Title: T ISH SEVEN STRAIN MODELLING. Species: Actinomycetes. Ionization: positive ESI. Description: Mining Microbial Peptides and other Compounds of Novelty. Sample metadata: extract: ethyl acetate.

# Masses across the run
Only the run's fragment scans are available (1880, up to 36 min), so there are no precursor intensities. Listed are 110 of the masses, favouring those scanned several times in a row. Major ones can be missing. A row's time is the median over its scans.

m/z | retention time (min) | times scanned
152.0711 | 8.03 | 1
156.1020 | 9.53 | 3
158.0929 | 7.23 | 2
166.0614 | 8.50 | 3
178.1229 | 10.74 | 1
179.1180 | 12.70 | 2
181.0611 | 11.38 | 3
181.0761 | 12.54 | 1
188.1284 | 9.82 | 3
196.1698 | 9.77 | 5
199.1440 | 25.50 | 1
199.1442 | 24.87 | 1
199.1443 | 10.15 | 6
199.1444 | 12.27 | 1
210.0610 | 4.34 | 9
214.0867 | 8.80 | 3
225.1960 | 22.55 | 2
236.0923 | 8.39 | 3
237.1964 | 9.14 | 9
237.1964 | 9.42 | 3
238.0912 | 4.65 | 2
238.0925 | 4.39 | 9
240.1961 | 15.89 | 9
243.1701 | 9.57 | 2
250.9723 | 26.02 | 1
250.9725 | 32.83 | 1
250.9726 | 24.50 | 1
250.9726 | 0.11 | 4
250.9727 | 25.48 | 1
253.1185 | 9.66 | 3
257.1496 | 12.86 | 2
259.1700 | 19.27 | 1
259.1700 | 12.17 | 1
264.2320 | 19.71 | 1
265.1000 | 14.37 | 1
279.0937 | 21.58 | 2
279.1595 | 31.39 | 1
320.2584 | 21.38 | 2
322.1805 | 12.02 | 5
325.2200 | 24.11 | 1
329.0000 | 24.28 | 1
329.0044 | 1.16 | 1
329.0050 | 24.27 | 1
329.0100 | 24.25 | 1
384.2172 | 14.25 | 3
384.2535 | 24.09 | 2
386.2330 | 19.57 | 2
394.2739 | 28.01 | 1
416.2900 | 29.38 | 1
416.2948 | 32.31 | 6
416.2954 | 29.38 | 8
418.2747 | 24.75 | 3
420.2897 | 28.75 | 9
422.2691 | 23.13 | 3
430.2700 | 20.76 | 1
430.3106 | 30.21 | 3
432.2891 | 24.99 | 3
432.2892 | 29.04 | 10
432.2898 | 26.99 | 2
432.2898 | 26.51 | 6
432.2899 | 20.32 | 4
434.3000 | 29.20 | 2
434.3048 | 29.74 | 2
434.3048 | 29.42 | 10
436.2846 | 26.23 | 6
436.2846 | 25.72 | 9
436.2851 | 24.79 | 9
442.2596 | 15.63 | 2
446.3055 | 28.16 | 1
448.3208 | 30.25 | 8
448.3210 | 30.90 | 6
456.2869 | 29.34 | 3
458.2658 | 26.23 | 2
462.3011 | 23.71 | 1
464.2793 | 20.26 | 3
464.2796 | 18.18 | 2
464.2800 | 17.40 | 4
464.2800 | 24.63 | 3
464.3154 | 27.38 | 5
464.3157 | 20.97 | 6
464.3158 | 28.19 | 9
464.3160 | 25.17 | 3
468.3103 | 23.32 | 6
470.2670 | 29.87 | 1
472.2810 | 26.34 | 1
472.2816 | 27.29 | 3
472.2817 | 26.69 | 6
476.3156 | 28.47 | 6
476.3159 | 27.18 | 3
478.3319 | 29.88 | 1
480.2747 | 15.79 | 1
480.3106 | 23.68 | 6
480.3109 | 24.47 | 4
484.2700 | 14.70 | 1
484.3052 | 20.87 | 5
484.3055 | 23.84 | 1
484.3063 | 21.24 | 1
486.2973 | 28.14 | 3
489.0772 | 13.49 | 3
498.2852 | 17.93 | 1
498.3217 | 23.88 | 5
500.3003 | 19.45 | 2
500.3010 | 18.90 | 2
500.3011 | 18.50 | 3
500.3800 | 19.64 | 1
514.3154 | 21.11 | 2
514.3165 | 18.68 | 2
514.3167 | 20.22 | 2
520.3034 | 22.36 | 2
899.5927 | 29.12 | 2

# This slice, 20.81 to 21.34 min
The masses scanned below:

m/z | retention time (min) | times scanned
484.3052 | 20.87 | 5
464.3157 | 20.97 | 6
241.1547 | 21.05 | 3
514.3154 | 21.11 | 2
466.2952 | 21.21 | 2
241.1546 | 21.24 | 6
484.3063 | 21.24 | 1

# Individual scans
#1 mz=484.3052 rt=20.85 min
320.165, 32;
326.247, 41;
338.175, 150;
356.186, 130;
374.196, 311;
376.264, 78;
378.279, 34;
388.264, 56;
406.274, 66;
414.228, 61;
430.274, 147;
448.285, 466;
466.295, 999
Ion formula probably C29H42NO5+. (p = 0.87).
Fragment ions:
- 326.247 C22H32NO+ (C7H10O4 lost)
- 338.175 C21H24NO3+ (C8H18O2 lost)
- 356.186 C21H26NO4+ (C8H16O lost)
- 374.196 C21H28NO5+ (C8H14 lost)
- 376.264 C26H34NO+ (C3H8O4 lost)
- 388.264 C27H34NO+
- 406.274 C27H36NO2+ (C2H6O3 lost)
- 414.228 C24H32NO5+ (C5H10 lost)
- 430.274 C29H36NO2+ (3 H2O lost)
- 448.285 C29H38NO3+ (2 H2O lost)
- 466.295 C29H40NO4+ (H2O lost)

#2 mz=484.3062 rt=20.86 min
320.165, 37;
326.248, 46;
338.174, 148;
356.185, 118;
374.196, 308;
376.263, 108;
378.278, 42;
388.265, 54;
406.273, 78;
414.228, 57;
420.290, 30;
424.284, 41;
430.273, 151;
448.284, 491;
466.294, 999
Ion formula probably C29H42NO5+. (p = 0.90).
Fragment ions:
- 326.248 C22H32NO+ (C7H10O4 lost)
- 338.174 C21H24NO3+ (C8H18O2 lost)
- 356.185 C21H26NO4+ (C8H16O lost)
- 374.196 C21H28NO5+ (C8H14 lost)
- 376.263 C26H34NO+ (C3H8O4 lost)
- 378.278 C26H36NO+ (C3H6O4 lost)
- 388.265 C27H34NO+
- 406.273 C27H36NO2+ (C2H6O3 lost)
- 414.228 C24H32NO5+ (C5H10 lost)
- 424.284 C27H38NO3+ (C2H4O2 lost)
- 430.273 C29H36NO2+ (3 H2O lost)
- 448.284 C29H38NO3+ (2 H2O lost)
- 466.294 C29H40NO4+ (H2O lost)

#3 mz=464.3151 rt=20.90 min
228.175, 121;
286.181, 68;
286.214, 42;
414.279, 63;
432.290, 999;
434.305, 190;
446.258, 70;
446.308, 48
Ion C30H42NO3+, likely [M+H]+ of C30H41NO3; structure open. (p = 0.73).
Fragment ions:
- 228.175 C16H22N+
- 286.181 C18H24NO2+ (C12H18O lost)
- 286.214 C19H28NO+ (C11H14O2 lost)
- 414.279 C29H36NO+
- 432.290 C29H38NO2+ (CH4O lost)
- 434.305 C29H40NO2+ (CH2O lost)
- 446.308 C30H40NO2+ (H2O lost)

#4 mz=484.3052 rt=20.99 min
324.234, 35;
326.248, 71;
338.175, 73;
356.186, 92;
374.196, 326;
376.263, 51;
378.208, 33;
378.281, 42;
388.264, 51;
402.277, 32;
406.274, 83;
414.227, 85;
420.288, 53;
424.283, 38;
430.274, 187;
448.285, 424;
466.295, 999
Ion formula probably C29H42NO5+. (p = 0.83).
Fragment ions:
- 326.248 C22H32NO+ (C7H10O4 lost)
- 338.175 C21H24NO3+ (C8H18O2 lost)
- 356.186 C21H26NO4+ (C8H16O lost)
- 374.196 C21H28NO5+ (C8H14 lost)
- 376.263 C26H34NO+ (C3H8O4 lost)
- 378.281 C26H36NO+ (C3H6O4 lost)
- 388.264 C27H34NO+
- 406.274 C27H36NO2+ (C2H6O3 lost)
- 414.227 C24H32NO5+ (C5H10 lost)
- 420.288 C28H38NO2+ (CH2O2 + H2O lost)
- 430.274 C29H36NO2+ (3 H2O lost)
- 448.285 C29H38NO3+ (2 H2O lost)
- 466.295 C29H40NO4+ (H2O lost)

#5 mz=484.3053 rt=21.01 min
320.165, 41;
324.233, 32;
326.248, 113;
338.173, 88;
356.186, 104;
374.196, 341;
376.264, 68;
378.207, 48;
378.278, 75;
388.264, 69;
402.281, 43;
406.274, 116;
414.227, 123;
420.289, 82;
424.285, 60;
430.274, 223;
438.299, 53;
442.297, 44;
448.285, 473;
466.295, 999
Ion formula probably C29H42NO5+. (p = 0.87).
Fragment ions:
- 326.248 C22H32NO+ (C7H10O4 lost)
- 338.173 C21H24NO3+ (C8H18O2 lost)
- 356.186 C21H26NO4+ (C8H16O lost)
- 374.196 C21H28NO5+ (C8H14 lost)
- 376.264 C26H34NO+ (C3H8O4 lost)
- 378.278 C26H36NO+ (C3H6O4 lost)
- 388.264 C27H34NO+
- 402.281 C28H36NO+
- 406.274 C27H36NO2+ (C2H6O3 lost)
- 414.227 C24H32NO5+ (C5H10 lost)
- 420.289 C28H38NO2+ (CH2O2 + H2O lost)
- 424.285 C27H38NO3+ (C2H4O2 lost)
- 430.274 C29H36NO2+ (3 H2O lost)
- 438.299 C28H40NO3+ (CH2O2 lost)
- 442.297 C27H40NO4+ (C2H2O lost)
- 448.285 C29H38NO3+ (2 H2O lost)
- 466.295 C29H40NO4+ (H2O lost)

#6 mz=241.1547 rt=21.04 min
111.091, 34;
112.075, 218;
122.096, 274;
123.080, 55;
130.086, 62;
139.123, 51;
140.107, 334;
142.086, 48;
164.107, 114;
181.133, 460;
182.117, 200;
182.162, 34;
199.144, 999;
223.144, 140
Ion C12H21N2O3+, likely [M+H]+ of C12H20N2O3; structure open. (p = 0.84).
Fragment ions:
- 112.075 C6H10NO+ (C6H11NO2 lost)
- 122.096 C8H12N+ (C4H9NO3 lost)
- 123.080 C8H11O+ (C4H10N2O2 lost)
- 130.086 C6H12NO2+ (C6H9NO lost)
- 139.123 C8H15N2+ (C4H6O3 lost)
- 140.107 C8H14NO+ (C4H7NO2 lost)
- 142.086 C7H12NO2+ (C5H9NO lost)
- 164.107 C10H14NO+ (C2H7NO2 lost)
- 181.133 C10H17N2O+ (C2H4O2 lost)
- 182.117 C10H16NO2+ (C2H5NO lost)
- 199.144 C10H19N2O2+ (C2H2O lost)
- 223.144 C12H19N2O2+ (H2O lost)

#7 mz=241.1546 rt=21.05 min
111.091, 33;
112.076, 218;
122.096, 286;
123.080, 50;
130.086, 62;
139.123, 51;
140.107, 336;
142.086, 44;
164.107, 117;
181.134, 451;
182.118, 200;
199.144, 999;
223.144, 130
Ion C12H21N2O3+, likely [M+H]+ of C12H20N2O3; structure open. (p = 0.84).
Fragment ions:
- 112.076 C6H10NO+ (C6H11NO2 lost)
- 122.096 C8H12N+ (C4H9NO3 lost)
- 123.080 C8H11O+ (C4H10N2O2 lost)
- 130.086 C6H12NO2+ (C6H9NO lost)
- 139.123 C8H15N2+ (C4H6O3 lost)
- 140.107 C8H14NO+ (C4H7NO2 lost)
- 142.086 C7H12NO2+ (C5H9NO lost)
- 164.107 C10H14NO+ (C2H7NO2 lost)
- 181.134 C10H17N2O+ (C2H4O2 lost)
- 182.118 C10H16NO2+ (C2H5NO lost)
- 199.144 C10H19N2O2+ (C2H2O lost)
- 223.144 C12H19N2O2+ (H2O lost)

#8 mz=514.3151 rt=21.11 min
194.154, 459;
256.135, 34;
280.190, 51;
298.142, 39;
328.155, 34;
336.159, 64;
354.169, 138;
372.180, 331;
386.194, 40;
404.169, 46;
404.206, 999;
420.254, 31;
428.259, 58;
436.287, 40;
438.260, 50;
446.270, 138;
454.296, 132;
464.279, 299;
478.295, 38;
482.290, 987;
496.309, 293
Composition C30H44NO6+; not identified further. (p = 0.95).
Fragment ions:
- 194.154 C12H20NO+
- 280.190 C16H26NO3+
- 354.169 C21H24NO4+ (C9H20O2 lost)
- 372.180 C21H26NO5+ (C9H18O lost)
- 404.206 C22H30NO6+ (C8H14 lost)
- 428.259 C29H34NO2+
- 436.287 C28H38NO3+ (C2H6O3 lost)
- 438.260 C27H36NO4+ (C3H8O2 lost)
- 446.270 C29H36NO3+
- 454.296 C28H40NO4+ (C2H4O2 lost)
- 464.279 C29H38NO4+
- 482.290 C29H40NO5+ (CH4O lost)

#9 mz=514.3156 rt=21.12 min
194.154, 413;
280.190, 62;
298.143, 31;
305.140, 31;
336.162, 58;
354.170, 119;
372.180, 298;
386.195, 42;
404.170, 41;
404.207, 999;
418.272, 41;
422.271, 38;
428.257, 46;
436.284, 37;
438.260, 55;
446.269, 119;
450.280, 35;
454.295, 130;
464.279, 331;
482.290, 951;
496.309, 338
Composition C30H44NO6+; not identified further. (p = 0.95).
Fragment ions:
- 194.154 C12H20NO+
- 280.190 C16H26NO3+
- 354.170 C21H24NO4+ (C9H20O2 lost)
- 372.180 C21H26NO5+ (C9H18O lost)
- 386.195 C22H28NO5+ (C8H16O lost)
- 404.207 C22H30NO6+ (C8H14 lost)
- 418.272 C28H36NO2+
- 428.257 C29H34NO2+
- 438.260 C27H36NO4+ (C3H8O2 lost)
- 446.269 C29H36NO3+
- 454.295 C28H40NO4+ (C2H4O2 lost)
- 464.279 C29H38NO4+
- 482.290 C29H40NO5+ (CH4O lost)

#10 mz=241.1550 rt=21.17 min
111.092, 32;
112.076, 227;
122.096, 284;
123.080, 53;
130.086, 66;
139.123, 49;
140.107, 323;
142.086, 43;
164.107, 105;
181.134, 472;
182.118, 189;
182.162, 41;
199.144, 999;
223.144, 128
Composition C12H21N2O3+; not identified further. (p = 0.99).
Fragment ions:
- 112.076 C6H10NO+ (C6H11NO2 lost)
- 122.096 C8H12N+ (C4H9NO3 lost)
- 123.080 C8H11O+ (C4H10N2O2 lost)
- 130.086 C6H12NO2+ (C6H9NO lost)
- 139.123 C8H15N2+ (C4H6O3 lost)
- 140.107 C8H14NO+ (C4H7NO2 lost)
- 142.086 C7H12NO2+ (C5H9NO lost)
- 164.107 C10H14NO+ (C2H7NO2 lost)
- 181.134 C10H17N2O+ (C2H4O2 lost)
- 182.118 C10H16NO2+ (C2H5NO lost)
- 199.144 C10H19N2O2+ (C2H2O lost)
- 223.144 C12H19N2O2+ (H2O lost)

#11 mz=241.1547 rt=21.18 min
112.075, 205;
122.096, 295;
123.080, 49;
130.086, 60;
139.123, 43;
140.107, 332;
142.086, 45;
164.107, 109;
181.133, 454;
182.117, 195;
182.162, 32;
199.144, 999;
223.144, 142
Composition C12H21N2O3+; not identified further. (p = 0.99).
Fragment ions:
- 112.075 C6H10NO+ (C6H11NO2 lost)
- 122.096 C8H12N+ (C4H9NO3 lost)
- 123.080 C8H11O+ (C4H10N2O2 lost)
- 130.086 C6H12NO2+ (C6H9NO lost)
- 139.123 C8H15N2+ (C4H6O3 lost)
- 140.107 C8H14NO+ (C4H7NO2 lost)
- 142.086 C7H12NO2+ (C5H9NO lost)
- 164.107 C10H14NO+ (C2H7NO2 lost)
- 181.133 C10H17N2O+ (C2H4O2 lost)
- 182.117 C10H16NO2+ (C2H5NO lost)
- 199.144 C10H19N2O2+ (C2H2O lost)
- 223.144 C12H19N2O2+ (H2O lost)

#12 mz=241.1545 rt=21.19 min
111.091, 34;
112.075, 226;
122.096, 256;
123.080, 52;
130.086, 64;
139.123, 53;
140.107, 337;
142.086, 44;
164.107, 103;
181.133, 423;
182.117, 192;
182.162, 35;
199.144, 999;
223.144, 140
Composition C12H21N2O3+; not identified further. (p = 0.99).
Fragment ions:
- 112.075 C6H10NO+ (C6H11NO2 lost)
- 122.096 C8H12N+ (C4H9NO3 lost)
- 123.080 C8H11O+ (C4H10N2O2 lost)
- 130.086 C6H12NO2+ (C6H9NO lost)
- 139.123 C8H15N2+ (C4H6O3 lost)
- 140.107 C8H14NO+ (C4H7NO2 lost)
- 142.086 C7H12NO2+ (C5H9NO lost)
- 164.107 C10H14NO+ (C2H7NO2 lost)
- 181.133 C10H17N2O+ (C2H4O2 lost)
- 182.117 C10H16NO2+ (C2H5NO lost)
- 199.144 C10H19N2O2+ (C2H2O lost)
- 223.144 C12H19N2O2+ (H2O lost)

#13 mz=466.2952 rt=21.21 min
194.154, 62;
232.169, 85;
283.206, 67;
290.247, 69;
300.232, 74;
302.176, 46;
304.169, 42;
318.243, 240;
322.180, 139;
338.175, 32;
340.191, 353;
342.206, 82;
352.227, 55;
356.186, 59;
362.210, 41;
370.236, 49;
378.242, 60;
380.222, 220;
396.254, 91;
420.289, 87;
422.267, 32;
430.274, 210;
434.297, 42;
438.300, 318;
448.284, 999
Composition C29H40NO4+; not identified further. (p = 0.95).
Fragment ions:
- 194.154 C12H20NO+
- 232.169 C15H22NO+
- 283.206 C20H27O+ (C9H13NO3 lost)
- 290.247 C19H32NO+ (C10H8O3 lost)
- 300.232 C20H30NO+ (C9H10O3 lost)
- 302.176 C18H24NO3+ (C11H16O lost)
- 304.169 C21H22NO+ (C8H18O3 lost)
- 318.243 C20H32NO2+ (C9H8O2 lost)
- 322.180 C21H24NO2+ (C8H16O2 lost)
- 340.191 C21H26NO3+ (C8H14O lost)
- 342.206 C21H28NO3+ (C8H12O lost)
- 352.227 C23H30NO2+ (C6H10O2 lost)
- 356.186 C21H26NO4+ (C8H14 lost)
- 362.210 C24H28NO2+ (C5H12O2 lost)
- 370.236 C23H32NO3+ (C6H8O lost)
- 378.242 C25H32NO2+ (C4H8O2 lost)
- 380.222 C24H30NO3+ (C5H10O lost)
- 396.254 C25H34NO3+ (C4H6O lost)
- 420.289 C28H38NO2+ (CH2O2 lost)
- 430.274 C29H36NO2+ (2 H2O lost)
- 438.300 C28H40NO3+ (CO lost)
- 448.284 C29H38NO3+ (H2O lost)

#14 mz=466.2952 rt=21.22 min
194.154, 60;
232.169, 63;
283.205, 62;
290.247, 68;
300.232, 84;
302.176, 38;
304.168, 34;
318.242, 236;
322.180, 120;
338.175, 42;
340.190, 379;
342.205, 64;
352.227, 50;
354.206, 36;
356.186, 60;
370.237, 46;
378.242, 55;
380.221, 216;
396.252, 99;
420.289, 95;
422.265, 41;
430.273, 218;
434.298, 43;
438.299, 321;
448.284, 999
Composition C29H40NO4+; not identified further. (p = 0.95).
Fragment ions:
- 194.154 C12H20NO+
- 232.169 C15H22NO+
- 283.205 C20H27O+ (C9H13NO3 lost)
- 290.247 C19H32NO+ (C10H8O3 lost)
- 300.232 C20H30NO+ (C9H10O3 lost)
- 318.242 C20H32NO2+ (C9H8O2 lost)
- 322.180 C21H24NO2+ (C8H16O2 lost)
- 338.175 C21H24NO3+ (C8H16O lost)
- 340.190 C21H26NO3+ (C8H14O lost)
- 342.205 C21H28NO3+ (C8H12O lost)
- 352.227 C23H30NO2+ (C6H10O2 lost)
- 356.186 C21H26NO4+ (C8H14 lost)
- 370.237 C23H32NO3+ (C6H8O lost)
- 378.242 C25H32NO2+ (C4H8O2 lost)
- 380.221 C24H30NO3+ (C5H10O lost)
- 396.252 C25H34NO3+ (C4H6O lost)
- 420.289 C28H38NO2+ (CH2O2 lost)
- 422.265 C27H36NO3+ (C2H4O lost)
- 430.273 C29H36NO2+ (2 H2O lost)
- 438.299 C28H40NO3+ (CO lost)
- 448.284 C29H38NO3+ (H2O lost)

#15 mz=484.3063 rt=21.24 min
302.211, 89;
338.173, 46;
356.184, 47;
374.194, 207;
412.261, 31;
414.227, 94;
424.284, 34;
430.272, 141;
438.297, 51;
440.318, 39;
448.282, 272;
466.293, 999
Composition C29H42NO5+; not identified further. (p = 0.93).
Fragment ions:
- 302.211 C19H28NO2+ (C10H14O3 lost)
- 338.173 C21H24NO3+ (C8H18O2 lost)
- 356.184 C21H26NO4+ (C8H16O lost)
- 374.194 C21H28NO5+ (C8H14 lost)
- 414.227 C24H32NO5+ (C5H10 lost)
- 430.272 C29H36NO2+ (3 H2O lost)
- 438.297 C28H40NO3+ (CH2O2 lost)
- 448.282 C29H38NO3+ (2 H2O lost)
- 466.293 C29H40NO4+ (H2O lost)

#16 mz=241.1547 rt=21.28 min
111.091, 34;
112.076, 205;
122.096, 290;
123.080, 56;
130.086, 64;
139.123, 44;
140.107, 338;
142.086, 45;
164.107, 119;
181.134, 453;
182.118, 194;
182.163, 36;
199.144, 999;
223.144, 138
Composition C12H21N2O3+; not identified further. (p = 0.99).
Fragment ions:
- 112.076 C6H10NO+ (C6H11NO2 lost)
- 122.096 C8H12N+ (C4H9NO3 lost)
- 123.080 C8H11O+ (C4H10N2O2 lost)
- 130.086 C6H12NO2+ (C6H9NO lost)
- 139.123 C8H15N2+ (C4H6O3 lost)
- 140.107 C8H14NO+ (C4H7NO2 lost)
- 142.086 C7H12NO2+ (C5H9NO lost)
- 164.107 C10H14NO+ (C2H7NO2 lost)
- 181.134 C10H17N2O+ (C2H4O2 lost)
- 182.118 C10H16NO2+ (C2H5NO lost)
- 199.144 C10H19N2O2+ (C2H2O lost)
- 223.144 C12H19N2O2+ (H2O lost)

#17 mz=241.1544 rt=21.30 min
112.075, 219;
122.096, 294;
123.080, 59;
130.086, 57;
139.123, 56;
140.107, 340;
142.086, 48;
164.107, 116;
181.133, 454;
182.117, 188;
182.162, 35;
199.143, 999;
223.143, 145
Composition C12H21N2O3+; not identified further. (p = 0.99).
Fragment ions:
- 112.075 C6H10NO+ (C6H11NO2 lost)
- 122.096 C8H12N+ (C4H9NO3 lost)
- 123.080 C8H11O+ (C4H10N2O2 lost)
- 130.086 C6H12NO2+ (C6H9NO lost)
- 139.123 C8H15N2+ (C4H6O3 lost)
- 140.107 C8H14NO+ (C4H7NO2 lost)
- 142.086 C7H12NO2+ (C5H9NO lost)
- 164.107 C10H14NO+ (C2H7NO2 lost)
- 181.133 C10H17N2O+ (C2H4O2 lost)
- 182.117 C10H16NO2+ (C2H5NO lost)
- 199.143 C10H19N2O2+ (C2H2O lost)
- 223.143 C12H19N2O2+ (H2O lost)

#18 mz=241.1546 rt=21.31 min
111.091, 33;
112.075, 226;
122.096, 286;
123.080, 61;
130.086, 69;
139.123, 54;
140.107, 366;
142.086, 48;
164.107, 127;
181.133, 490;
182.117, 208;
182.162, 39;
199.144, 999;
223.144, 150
Composition C12H21N2O3+; not identified further. (p = 0.99).
Fragment ions:
- 112.075 C6H10NO+ (C6H11NO2 lost)
- 122.096 C8H12N+ (C4H9NO3 lost)
- 123.080 C8H11O+ (C4H10N2O2 lost)
- 130.086 C6H12NO2+ (C6H9NO lost)
- 139.123 C8H15N2+ (C4H6O3 lost)
- 140.107 C8H14NO+ (C4H7NO2 lost)
- 142.086 C7H12NO2+ (C5H9NO lost)
- 164.107 C10H14NO+ (C2H7NO2 lost)
- 181.133 C10H17N2O+ (C2H4O2 lost)
- 182.117 C10H16NO2+ (C2H5NO lost)
- 199.144 C10H19N2O2+ (C2H2O lost)
- 223.144 C12H19N2O2+ (H2O lost)

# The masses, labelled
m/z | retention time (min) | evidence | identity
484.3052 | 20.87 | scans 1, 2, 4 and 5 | tentatively C29H42NO5+
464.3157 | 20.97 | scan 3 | probably C30H41NO3 [M+H]+
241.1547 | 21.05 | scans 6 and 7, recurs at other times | probably C12H20N2O3 [M+H]+ (perhaps background, or a peak's tail)
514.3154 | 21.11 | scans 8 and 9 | C30H44NO6+
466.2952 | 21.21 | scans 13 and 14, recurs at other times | C29H40NO4+ (perhaps background, or a peak's tail)
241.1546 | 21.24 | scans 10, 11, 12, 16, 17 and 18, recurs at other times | C12H21N2O3+ (perhaps background, or a peak's tail)
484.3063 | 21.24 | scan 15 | C29H42NO5+